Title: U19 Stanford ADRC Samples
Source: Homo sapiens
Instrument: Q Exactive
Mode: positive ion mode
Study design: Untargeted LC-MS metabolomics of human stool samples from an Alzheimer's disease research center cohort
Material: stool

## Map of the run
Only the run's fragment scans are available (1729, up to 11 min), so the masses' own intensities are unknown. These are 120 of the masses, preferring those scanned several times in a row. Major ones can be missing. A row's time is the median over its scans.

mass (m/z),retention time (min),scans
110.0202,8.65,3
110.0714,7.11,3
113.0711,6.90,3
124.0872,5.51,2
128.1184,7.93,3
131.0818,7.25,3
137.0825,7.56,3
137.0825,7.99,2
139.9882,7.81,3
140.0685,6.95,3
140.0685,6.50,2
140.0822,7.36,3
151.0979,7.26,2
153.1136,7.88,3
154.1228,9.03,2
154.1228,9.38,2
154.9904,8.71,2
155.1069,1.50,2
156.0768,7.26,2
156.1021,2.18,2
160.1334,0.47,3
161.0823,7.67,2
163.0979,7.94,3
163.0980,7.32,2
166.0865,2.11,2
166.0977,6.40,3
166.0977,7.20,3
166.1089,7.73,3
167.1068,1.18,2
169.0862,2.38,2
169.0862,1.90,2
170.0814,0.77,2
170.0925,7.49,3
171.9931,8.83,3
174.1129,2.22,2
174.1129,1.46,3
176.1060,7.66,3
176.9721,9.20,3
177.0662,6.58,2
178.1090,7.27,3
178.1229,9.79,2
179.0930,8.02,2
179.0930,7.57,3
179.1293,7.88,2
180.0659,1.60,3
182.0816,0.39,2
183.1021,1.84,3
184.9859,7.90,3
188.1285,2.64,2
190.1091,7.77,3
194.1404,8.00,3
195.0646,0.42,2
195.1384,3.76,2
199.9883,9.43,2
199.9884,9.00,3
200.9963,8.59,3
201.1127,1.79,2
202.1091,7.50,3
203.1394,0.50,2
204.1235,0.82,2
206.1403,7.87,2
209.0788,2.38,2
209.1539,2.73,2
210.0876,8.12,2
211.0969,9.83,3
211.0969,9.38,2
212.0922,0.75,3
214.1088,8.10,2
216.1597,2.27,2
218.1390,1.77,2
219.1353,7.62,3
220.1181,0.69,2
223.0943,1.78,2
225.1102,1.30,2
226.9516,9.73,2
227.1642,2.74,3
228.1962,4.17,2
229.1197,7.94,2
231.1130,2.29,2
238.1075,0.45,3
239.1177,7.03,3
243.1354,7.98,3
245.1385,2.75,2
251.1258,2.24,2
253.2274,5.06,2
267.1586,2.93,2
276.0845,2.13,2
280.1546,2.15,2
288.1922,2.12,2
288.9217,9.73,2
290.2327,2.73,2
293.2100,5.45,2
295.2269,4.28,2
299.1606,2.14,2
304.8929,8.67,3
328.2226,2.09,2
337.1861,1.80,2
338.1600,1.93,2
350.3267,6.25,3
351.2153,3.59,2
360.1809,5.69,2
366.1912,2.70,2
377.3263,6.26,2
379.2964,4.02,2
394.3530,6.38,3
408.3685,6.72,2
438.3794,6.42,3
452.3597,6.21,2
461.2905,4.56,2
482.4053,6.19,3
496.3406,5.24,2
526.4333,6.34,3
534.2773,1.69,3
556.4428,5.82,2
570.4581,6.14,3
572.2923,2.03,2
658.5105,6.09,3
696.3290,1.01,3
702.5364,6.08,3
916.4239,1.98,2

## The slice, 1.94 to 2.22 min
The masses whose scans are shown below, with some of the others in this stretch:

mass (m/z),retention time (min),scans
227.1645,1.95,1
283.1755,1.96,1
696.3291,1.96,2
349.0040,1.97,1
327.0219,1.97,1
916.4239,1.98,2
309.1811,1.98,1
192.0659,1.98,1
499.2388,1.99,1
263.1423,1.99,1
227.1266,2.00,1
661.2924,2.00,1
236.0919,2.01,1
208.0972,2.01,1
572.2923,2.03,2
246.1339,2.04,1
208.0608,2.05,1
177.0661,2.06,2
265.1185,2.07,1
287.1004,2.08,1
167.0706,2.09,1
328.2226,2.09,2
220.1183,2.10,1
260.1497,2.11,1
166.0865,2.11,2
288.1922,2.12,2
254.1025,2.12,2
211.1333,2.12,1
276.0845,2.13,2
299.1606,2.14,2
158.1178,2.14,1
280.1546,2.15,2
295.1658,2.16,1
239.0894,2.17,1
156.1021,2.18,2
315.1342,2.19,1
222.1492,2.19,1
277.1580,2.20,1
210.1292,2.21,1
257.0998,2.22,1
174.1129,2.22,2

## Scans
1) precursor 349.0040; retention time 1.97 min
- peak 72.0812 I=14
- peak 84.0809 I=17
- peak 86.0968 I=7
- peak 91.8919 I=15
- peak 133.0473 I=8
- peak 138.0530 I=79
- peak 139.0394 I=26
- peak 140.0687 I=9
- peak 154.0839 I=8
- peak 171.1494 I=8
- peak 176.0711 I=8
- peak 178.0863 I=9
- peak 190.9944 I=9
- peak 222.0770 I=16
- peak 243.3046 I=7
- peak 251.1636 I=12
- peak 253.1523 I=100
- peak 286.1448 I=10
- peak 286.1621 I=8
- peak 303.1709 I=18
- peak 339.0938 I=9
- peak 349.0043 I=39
Ion formula probably C11H10N4NaO4S2+. This ion alone may not settle the call.

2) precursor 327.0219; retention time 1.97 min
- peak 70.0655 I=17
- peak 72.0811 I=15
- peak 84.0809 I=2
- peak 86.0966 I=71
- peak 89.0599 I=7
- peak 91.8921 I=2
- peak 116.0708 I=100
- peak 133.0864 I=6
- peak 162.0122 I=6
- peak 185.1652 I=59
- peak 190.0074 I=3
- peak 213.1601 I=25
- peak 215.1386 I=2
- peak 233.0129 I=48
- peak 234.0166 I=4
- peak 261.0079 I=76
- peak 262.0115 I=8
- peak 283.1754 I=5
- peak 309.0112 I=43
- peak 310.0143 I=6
Ion formula probably C11H11N4O4S2+. A better scan would help confirm this.

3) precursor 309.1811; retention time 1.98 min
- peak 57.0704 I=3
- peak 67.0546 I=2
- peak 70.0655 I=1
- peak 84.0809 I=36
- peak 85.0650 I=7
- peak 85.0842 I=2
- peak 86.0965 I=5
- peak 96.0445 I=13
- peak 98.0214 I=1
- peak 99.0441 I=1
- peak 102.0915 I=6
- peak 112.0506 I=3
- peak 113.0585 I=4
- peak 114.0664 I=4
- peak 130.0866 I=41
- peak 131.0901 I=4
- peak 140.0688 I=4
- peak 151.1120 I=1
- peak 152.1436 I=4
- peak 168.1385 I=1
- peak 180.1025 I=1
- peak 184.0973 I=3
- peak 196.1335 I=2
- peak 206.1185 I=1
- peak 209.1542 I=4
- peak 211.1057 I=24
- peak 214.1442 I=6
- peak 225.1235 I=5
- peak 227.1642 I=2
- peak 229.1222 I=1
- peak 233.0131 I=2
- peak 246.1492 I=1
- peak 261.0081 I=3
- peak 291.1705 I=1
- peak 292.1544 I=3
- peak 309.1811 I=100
Ion formula probably C16H25N2O4+.
Annotated peaks:
- 309.1811: C16H25N2O4+ (precursor)
- 292.1544: C16H22NO4+ loss of NH3
- 227.1642: C13H23O3+ loss of C3H2N2O
- 225.1235: C11H17N2O3+ loss of C5H8O
- 214.1442: C11H20NO3+ loss of C5H5NO
- 209.1542: C13H21O2+
- 184.0973: C9H14NO3+
- 152.1436: C10H18N+
- 130.0866: C6H12NO2+
- 102.0915: C5H12NO+
- 96.0445: C5H6NO+
- 86.0965: C5H12N+
- 85.0650: C5H9O+
- 84.0809: C5H10N+
- 67.0546: C5H7+
- 57.0704: C4H9+

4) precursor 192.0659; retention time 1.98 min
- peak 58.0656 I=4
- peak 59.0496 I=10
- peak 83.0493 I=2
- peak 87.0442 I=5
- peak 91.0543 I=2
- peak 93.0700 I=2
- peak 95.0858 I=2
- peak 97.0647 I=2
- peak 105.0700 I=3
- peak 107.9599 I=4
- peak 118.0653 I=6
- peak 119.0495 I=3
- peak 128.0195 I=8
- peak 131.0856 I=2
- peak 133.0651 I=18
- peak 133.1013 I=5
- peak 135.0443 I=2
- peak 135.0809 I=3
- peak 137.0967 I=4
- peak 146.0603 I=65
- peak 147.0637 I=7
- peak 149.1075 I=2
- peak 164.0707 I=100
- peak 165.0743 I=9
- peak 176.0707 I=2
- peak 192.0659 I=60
The ion is C10H10NO3+.
Annotated peaks:
- 192.0659: C10H10NO3+ (precursor)
- 164.0707: C9H10NO2+ loss of CO
- 146.0603: C9H8NO+ loss of CH2O2
- 133.0651: C9H9O+ loss of CHNO2
- 118.0653: C8H8N+ loss of C2H2O3
- 87.0442: C4H7O2+

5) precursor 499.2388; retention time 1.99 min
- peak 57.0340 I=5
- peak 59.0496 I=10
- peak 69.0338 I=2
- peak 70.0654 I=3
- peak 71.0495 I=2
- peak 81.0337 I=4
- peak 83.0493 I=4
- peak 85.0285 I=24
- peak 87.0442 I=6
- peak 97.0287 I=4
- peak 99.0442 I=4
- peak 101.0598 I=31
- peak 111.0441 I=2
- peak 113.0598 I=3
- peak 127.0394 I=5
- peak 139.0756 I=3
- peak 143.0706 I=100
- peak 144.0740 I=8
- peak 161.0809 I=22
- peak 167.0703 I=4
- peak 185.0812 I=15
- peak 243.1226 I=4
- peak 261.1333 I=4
The ion is C21H39O13+.
Annotated peaks:
- 243.1226: C12H19O5+
- 185.0812: C9H13O4+
- 161.0809: C7H13O4+
- 143.0706: C7H11O3+
- 127.0394: C6H7O3+
- 101.0598: C5H9O2+
- 97.0287: C5H5O2+
- 87.0442: C4H7O2+
- 85.0285: C4H5O2+
- 83.0493: C5H7O+
- 59.0496: C3H7O+
- 57.0340: C3H5O+

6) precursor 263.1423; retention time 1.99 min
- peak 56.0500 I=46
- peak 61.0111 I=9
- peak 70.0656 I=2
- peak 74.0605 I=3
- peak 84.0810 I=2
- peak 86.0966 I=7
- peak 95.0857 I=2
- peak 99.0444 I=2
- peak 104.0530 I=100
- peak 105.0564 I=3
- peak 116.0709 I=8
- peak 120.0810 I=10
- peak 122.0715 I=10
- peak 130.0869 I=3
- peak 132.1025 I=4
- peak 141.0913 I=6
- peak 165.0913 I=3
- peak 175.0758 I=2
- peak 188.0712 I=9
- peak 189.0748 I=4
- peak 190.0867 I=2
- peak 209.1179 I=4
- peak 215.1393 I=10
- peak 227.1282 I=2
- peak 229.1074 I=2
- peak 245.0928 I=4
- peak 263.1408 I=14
Likely formula C11H22N2O3S ([M+H]+, ion C11H23N2O3S+). Class: Carboxylic acids and derivatives.
Annotated peaks:
- 263.1408: C11H23N2O3S+ (precursor)
- 215.1393: C10H19N2O3+ loss of CH4S
- 141.0913: C8H13O2+
- 120.0810: C8H10N+
- 116.0709: C5H10NO2+
- 104.0530: C4H10NS+
- 86.0966: C5H12N+
- 61.0111: C2H5S+
- 56.0500: C3H6N+
Ranked candidates for C11H22N2O3S [M+H]+:
- Met-Leu, CSCCC(N)C(=O)NC(CC(C)C)C(=O)O (21%)
- methionylisoleucine, CCC(C)C(NC(=O)C(N)CCSC)C(=O)O (16%)
- none of these (63%)

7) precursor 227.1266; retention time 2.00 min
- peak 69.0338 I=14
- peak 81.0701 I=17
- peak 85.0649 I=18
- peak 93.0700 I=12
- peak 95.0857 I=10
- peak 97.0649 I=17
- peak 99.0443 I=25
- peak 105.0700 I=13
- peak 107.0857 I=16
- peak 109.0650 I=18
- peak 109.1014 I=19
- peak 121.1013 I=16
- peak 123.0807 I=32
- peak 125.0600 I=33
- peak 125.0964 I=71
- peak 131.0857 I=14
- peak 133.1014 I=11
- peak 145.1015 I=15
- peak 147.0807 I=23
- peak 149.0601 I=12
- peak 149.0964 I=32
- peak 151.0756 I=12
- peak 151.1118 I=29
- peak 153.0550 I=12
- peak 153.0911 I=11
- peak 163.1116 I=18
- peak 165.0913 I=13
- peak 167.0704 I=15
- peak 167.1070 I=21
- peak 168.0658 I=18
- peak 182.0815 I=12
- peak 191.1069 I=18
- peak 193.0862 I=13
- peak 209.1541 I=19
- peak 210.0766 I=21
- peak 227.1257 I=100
Neutral losses: CH2O2 + H2O to 163.1116. Low-mass fragments fit 168.0658 C8H10NO3+, 163.1116 C11H15O+, 153.0550 C8H9O3+, 151.1118 C10H15O+, 149.0964 C10H13O+, 133.1014 C10H13+, 125.0964 C8H13O+, 125.0600 C7H9O2+, 123.0807 C8H11O+, 121.1013 C9H13+, 109.1014 C8H13+, 109.0650 C7H9O+, 107.0857 C8H11+, 105.0700 C8H9+, 99.0443 C5H7O2+, 97.0649 C6H9O+, 95.0857 C7H11+, 93.0700 C7H9+, 85.0649 C5H9O+, 81.0701 C6H9+, 69.0338 C4H5O+.

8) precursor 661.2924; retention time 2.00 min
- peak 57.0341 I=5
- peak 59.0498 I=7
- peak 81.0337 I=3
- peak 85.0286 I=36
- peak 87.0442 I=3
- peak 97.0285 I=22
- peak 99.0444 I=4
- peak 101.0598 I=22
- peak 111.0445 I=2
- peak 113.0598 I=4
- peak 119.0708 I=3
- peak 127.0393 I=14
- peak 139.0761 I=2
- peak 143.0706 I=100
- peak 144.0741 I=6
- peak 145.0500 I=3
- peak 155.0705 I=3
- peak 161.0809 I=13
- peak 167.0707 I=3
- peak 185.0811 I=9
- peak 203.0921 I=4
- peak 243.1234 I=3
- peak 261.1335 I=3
Ion formula probably C27H49O18+.
Annotated peaks:
- 185.0811: C9H13O4+
- 161.0809: C7H13O4+
- 143.0706: C7H11O3+
- 127.0393: C6H7O3+
- 101.0598: C5H9O2+
- 99.0444: C5H7O2+
- 97.0285: C5H5O2+
- 85.0286: C4H5O2+
- 59.0498: C3H7O+
- 57.0341: C3H5O+

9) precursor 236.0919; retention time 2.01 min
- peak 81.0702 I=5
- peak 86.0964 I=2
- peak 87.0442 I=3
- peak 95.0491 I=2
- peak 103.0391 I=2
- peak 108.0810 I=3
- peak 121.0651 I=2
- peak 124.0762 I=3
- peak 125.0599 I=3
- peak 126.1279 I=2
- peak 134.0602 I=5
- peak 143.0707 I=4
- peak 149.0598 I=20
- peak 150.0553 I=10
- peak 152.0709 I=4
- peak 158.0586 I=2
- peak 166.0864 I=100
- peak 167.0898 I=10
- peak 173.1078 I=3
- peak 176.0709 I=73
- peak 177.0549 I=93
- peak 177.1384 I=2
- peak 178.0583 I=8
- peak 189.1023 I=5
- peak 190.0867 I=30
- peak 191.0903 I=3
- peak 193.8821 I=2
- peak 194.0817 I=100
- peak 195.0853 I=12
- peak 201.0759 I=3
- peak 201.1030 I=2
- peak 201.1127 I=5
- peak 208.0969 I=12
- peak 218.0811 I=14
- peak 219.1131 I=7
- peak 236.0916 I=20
Likely formula C12H13NO4 ([M+H]+, ion C12H14NO4+).
Annotated peaks:
- 236.0916: C12H14NO4+ (precursor)
- 218.0811: C12H12NO3+ loss of H2O
- 208.0969: C11H14NO3+ loss of CO
- 194.0817: C10H12NO3+ loss of C2H2O
- 190.0867: C11H12NO2+ loss of CH2O2
- 177.0549: C10H9O3+ loss of C2H5NO
- 176.0709: C10H10NO2+ loss of C2H4O2
- 166.0864: C9H12NO2+ loss of C3H2O2
- 152.0709: C8H10NO2+ loss of C4H4O2
- 150.0553: C8H8NO2+ loss of C4H6O2
- 149.0598: C9H9O2+ loss of C3H5NO2
- 134.0602: C8H8NO+
- 81.0702: C6H9+

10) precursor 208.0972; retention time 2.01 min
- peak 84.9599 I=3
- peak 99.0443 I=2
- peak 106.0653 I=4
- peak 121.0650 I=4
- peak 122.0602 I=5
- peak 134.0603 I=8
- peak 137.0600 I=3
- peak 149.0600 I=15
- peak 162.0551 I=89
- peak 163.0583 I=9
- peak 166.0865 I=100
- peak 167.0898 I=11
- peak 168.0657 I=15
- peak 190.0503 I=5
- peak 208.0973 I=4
The ion is C11H14NO3+. Possibly formed in the source.
Annotated peaks:
- 208.0973: C11H14NO3+ (precursor)
- 168.0657: C8H10NO3+ loss of C3H4
- 166.0865: C9H12NO2+ loss of C2H2O
- 162.0551: C9H8NO2+ loss of C2H6O
- 149.0600: C9H9O2+ loss of C2H5NO
- 134.0603: C8H8NO+ loss of C3H6O2
- 122.0602: C7H8NO+ loss of C4H6O2
- 121.0650: C8H9O+ loss of C3H5NO2
- 106.0653: C7H8N+

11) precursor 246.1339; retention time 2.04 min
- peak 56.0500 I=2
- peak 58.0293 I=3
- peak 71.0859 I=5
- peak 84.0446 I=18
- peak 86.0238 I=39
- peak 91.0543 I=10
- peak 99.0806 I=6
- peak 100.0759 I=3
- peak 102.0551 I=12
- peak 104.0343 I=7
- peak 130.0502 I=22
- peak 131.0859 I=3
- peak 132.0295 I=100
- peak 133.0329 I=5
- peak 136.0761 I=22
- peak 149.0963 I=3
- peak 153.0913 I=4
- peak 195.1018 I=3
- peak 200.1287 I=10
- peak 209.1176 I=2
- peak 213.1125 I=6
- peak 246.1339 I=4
Likely formula C11H19NO5 ([M+H]+, ion C11H20NO5+).
Annotated peaks:
- 246.1339: C11H20NO5+ (precursor)
- 200.1287: C10H18NO3+ loss of CH2O2
- 153.0913: C9H13O2+ loss of C2H7NO3
- 136.0761: C8H10NO+
- 132.0295: C4H6NO4+
- 130.0502: C5H8NO3+
- 104.0343: C3H6NO3+
- 102.0551: C4H8NO2+
- 99.0806: C6H11O+
- 91.0543: C7H7+
- 86.0238: C3H4NO2+
- 84.0446: C4H6NO+
- 71.0859: C5H11+
Ranked candidates for C11H19NO5 [M+H]+:
- CCCCCC(=O)CC(NCC(=O)O)C(=O)O (in silico) (11%)
- none of these (89%)

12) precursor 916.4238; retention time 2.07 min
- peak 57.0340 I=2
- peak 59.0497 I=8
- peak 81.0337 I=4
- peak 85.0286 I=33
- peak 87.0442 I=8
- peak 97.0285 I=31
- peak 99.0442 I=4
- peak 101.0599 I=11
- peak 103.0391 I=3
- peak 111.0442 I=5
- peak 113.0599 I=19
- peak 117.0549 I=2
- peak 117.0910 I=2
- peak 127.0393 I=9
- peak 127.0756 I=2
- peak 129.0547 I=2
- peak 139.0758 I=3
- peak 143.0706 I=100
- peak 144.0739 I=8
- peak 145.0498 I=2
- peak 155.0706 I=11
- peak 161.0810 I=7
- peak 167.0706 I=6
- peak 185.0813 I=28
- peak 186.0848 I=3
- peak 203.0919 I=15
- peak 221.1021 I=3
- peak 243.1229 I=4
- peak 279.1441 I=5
Low-mass fragments fit 161.0810 C7H13O4+, 155.0706 C8H11O3+, 143.0706 C7H11O3+, 127.0393 C6H7O3+, 113.0599 C6H9O2+, 111.0442 C6H7O2+, 101.0599 C5H9O2+, 97.0285 C5H5O2+, 87.0442 C4H7O2+, 85.0286 C4H5O2+, 59.0497 C3H7O+.

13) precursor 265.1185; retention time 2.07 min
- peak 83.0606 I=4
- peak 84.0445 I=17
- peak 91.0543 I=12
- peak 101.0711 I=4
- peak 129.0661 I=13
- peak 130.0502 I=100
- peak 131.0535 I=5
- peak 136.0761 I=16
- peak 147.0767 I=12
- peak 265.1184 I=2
Level 2: Phenylacetylglutamine | C13H16N2O4 | [M+H]+ | NC(=O)CCC(NC(=O)Cc1ccccc1)C(=O)O.
Annotated peaks:
- 265.1184: C13H17N2O4+ (precursor)
- 147.0767: C5H11N2O3+
- 136.0761: C8H10NO+
- 130.0502: C5H8NO3+
- 129.0661: C5H9N2O2+
- 101.0711: C4H9N2O+
- 91.0543: C7H7+ benzyl/tropylium
- 84.0445: C4H6NO+
- 83.0606: C4H7N2+

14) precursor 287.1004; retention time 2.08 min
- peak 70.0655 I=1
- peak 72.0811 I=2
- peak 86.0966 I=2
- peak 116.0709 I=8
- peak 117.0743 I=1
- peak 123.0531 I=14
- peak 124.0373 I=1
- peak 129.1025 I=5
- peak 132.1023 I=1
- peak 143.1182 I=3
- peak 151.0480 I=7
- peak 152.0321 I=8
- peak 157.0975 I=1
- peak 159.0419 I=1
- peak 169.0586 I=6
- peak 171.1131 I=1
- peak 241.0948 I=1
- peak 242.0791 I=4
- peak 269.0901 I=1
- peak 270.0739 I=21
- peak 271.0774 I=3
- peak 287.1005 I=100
Elutes with scan 13, and together they fit one molecule, C13H16N2O4, as [M+H]+ there and [M+Na]+ here. Likely Phenylacetylglutamine, NC(=O)CCC(NC(=O)Cc1ccccc1)C(=O)O (C13H16N2O4, [M+Na]+).
Annotated peaks:
- 287.1005: C13H16N2NaO4+ (precursor)
- 270.0739: C13H13NNaO4+ loss of NH3
- 242.0791: C12H13NNaO3+ loss of CH3NO
- 241.0948: C12H14N2NaO2+ loss of CH2O2
- 169.0586: C5H10N2NaO3+
- 159.0419: C8H8NaO2+
- 152.0321: C5H7NNaO3+
- 151.0480: C5H8N2NaO2+
- 129.1025: C6H13N2O+
- 123.0531: C4H8N2NaO+
- 116.0709: C5H10NO2+
- 86.0966: C5H12N+
- 72.0811: C4H10N+
- 70.0655: C4H8N+
Ranked candidates for C13H16N2O4 [M+Na]+:
- Phenylacetylglutamine, NC(=O)CCC(NC(=O)Cc1ccccc1)C(=O)O (88%)
- none of these (12%)

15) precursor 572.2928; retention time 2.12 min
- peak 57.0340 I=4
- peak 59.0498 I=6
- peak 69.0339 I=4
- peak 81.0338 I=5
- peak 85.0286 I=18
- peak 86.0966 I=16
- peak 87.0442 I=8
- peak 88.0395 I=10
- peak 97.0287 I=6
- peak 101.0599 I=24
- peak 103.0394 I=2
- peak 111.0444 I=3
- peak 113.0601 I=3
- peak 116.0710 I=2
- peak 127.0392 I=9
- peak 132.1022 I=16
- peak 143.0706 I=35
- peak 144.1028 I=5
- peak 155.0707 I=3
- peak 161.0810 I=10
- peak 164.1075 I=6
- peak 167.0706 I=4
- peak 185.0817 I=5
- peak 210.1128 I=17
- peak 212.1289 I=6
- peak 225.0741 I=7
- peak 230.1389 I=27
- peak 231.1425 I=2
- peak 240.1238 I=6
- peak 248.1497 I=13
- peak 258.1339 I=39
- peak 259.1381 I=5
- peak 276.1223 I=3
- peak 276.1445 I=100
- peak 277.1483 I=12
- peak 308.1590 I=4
Ion formula probably C24H46NO14+.
Annotated peaks:
- 276.1445: C12H22NO6+
- 258.1339: C12H20NO5+
- 248.1497: C11H22NO5+
- 240.1238: C12H18NO4+
- 230.1389: C11H20NO4+
- 212.1289: C11H18NO3+
- 210.1128: C11H16NO3+
- 185.0817: C9H13O4+
- 167.0706: C9H11O3+
- 164.1075: C10H14NO+
- 161.0810: C7H13O4+
- 144.1028: C7H14NO2+
- 143.0706: C7H11O3+
- 132.1022: C6H14NO2+
- 127.0392: C6H7O3+
- 101.0599: C5H9O2+
- 97.0287: C5H5O2+
- 88.0395: C3H6NO2+
- 87.0442: C4H7O2+
- 86.0966: C5H12N+
- 85.0286: C4H5O2+
- 81.0338: C5H5O+
- 59.0498: C3H7O+

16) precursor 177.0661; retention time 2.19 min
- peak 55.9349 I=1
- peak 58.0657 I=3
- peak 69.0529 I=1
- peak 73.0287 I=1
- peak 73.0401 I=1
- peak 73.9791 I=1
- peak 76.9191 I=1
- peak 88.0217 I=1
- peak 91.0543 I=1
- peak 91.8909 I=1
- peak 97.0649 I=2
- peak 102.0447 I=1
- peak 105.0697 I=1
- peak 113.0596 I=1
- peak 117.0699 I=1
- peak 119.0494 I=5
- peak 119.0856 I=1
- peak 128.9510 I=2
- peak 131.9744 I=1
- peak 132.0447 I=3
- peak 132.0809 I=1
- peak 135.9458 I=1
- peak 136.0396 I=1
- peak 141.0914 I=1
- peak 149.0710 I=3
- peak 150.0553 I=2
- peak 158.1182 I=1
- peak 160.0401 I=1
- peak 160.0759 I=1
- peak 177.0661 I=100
Likely formula C9H8N2O2 ([M+H]+, ion C9H9N2O2+).

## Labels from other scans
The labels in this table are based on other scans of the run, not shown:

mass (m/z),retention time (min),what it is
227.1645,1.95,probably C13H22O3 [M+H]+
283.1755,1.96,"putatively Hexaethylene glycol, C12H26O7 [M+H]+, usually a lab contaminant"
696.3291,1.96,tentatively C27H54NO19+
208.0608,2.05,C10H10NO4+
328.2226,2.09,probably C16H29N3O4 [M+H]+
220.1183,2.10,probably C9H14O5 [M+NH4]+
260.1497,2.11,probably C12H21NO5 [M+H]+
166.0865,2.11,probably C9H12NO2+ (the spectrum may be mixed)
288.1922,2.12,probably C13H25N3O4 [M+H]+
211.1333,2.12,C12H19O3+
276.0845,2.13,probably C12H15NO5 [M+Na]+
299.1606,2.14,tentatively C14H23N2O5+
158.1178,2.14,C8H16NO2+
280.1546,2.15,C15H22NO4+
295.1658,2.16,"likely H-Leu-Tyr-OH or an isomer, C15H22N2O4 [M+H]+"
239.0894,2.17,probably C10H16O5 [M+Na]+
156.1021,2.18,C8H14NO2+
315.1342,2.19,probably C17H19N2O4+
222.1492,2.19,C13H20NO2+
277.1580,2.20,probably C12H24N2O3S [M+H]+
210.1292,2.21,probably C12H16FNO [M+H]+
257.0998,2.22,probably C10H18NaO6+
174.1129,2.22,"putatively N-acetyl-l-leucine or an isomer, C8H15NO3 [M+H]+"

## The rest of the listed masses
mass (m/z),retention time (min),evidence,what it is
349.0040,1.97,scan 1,tentatively C11H10N4NaO4S2+
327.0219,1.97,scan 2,tentatively C11H11N4O4S2+
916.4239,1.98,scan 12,unknown
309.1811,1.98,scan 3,tentatively C16H25N2O4+
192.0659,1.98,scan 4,C10H10NO3+
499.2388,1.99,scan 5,C21H39O13+
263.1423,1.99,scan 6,probably C11H22N2O3S [M+H]+
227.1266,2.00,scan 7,unknown
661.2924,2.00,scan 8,tentatively C27H49O18+
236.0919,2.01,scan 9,probably C12H13NO4 [M+H]+
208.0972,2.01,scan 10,C11H14NO3+
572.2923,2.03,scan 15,tentatively C24H46NO14+
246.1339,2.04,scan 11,probably C11H19NO5 [M+H]+
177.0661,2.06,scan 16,probably C9H8N2O2 [M+H]+
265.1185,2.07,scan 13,"putatively Phenylacetylglutamine, C13H16N2O4 [M+H]+"
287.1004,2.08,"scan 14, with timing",probably [M+Na]+ of the molecule that gives 265.1185 (putatively Phenylacetylglutamine)
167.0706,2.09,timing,probably [M+H-2H2O]+ of the molecule that gives 220.1183 (C9H14O5)
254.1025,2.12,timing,probably [M+H]+ of the molecule that gives 276.0845 (C12H15NO5)

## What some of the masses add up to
- At 2.07 min, 2 masses probably come from one molecule, putatively Phenylacetylglutamine (C13H16N2O4): 265.1185 [M+H]+ and 287.1004 [M+Na]+.
- At 2.10 min, 2 masses probably come from one molecule, C9H14O5: 220.1183 [M+NH4]+ and 167.0706 [M+H-2H2O]+.
- At 2.13 min, 2 masses probably come from one molecule, C12H15NO5: 276.0845 [M+Na]+ and 254.1025 [M+H]+.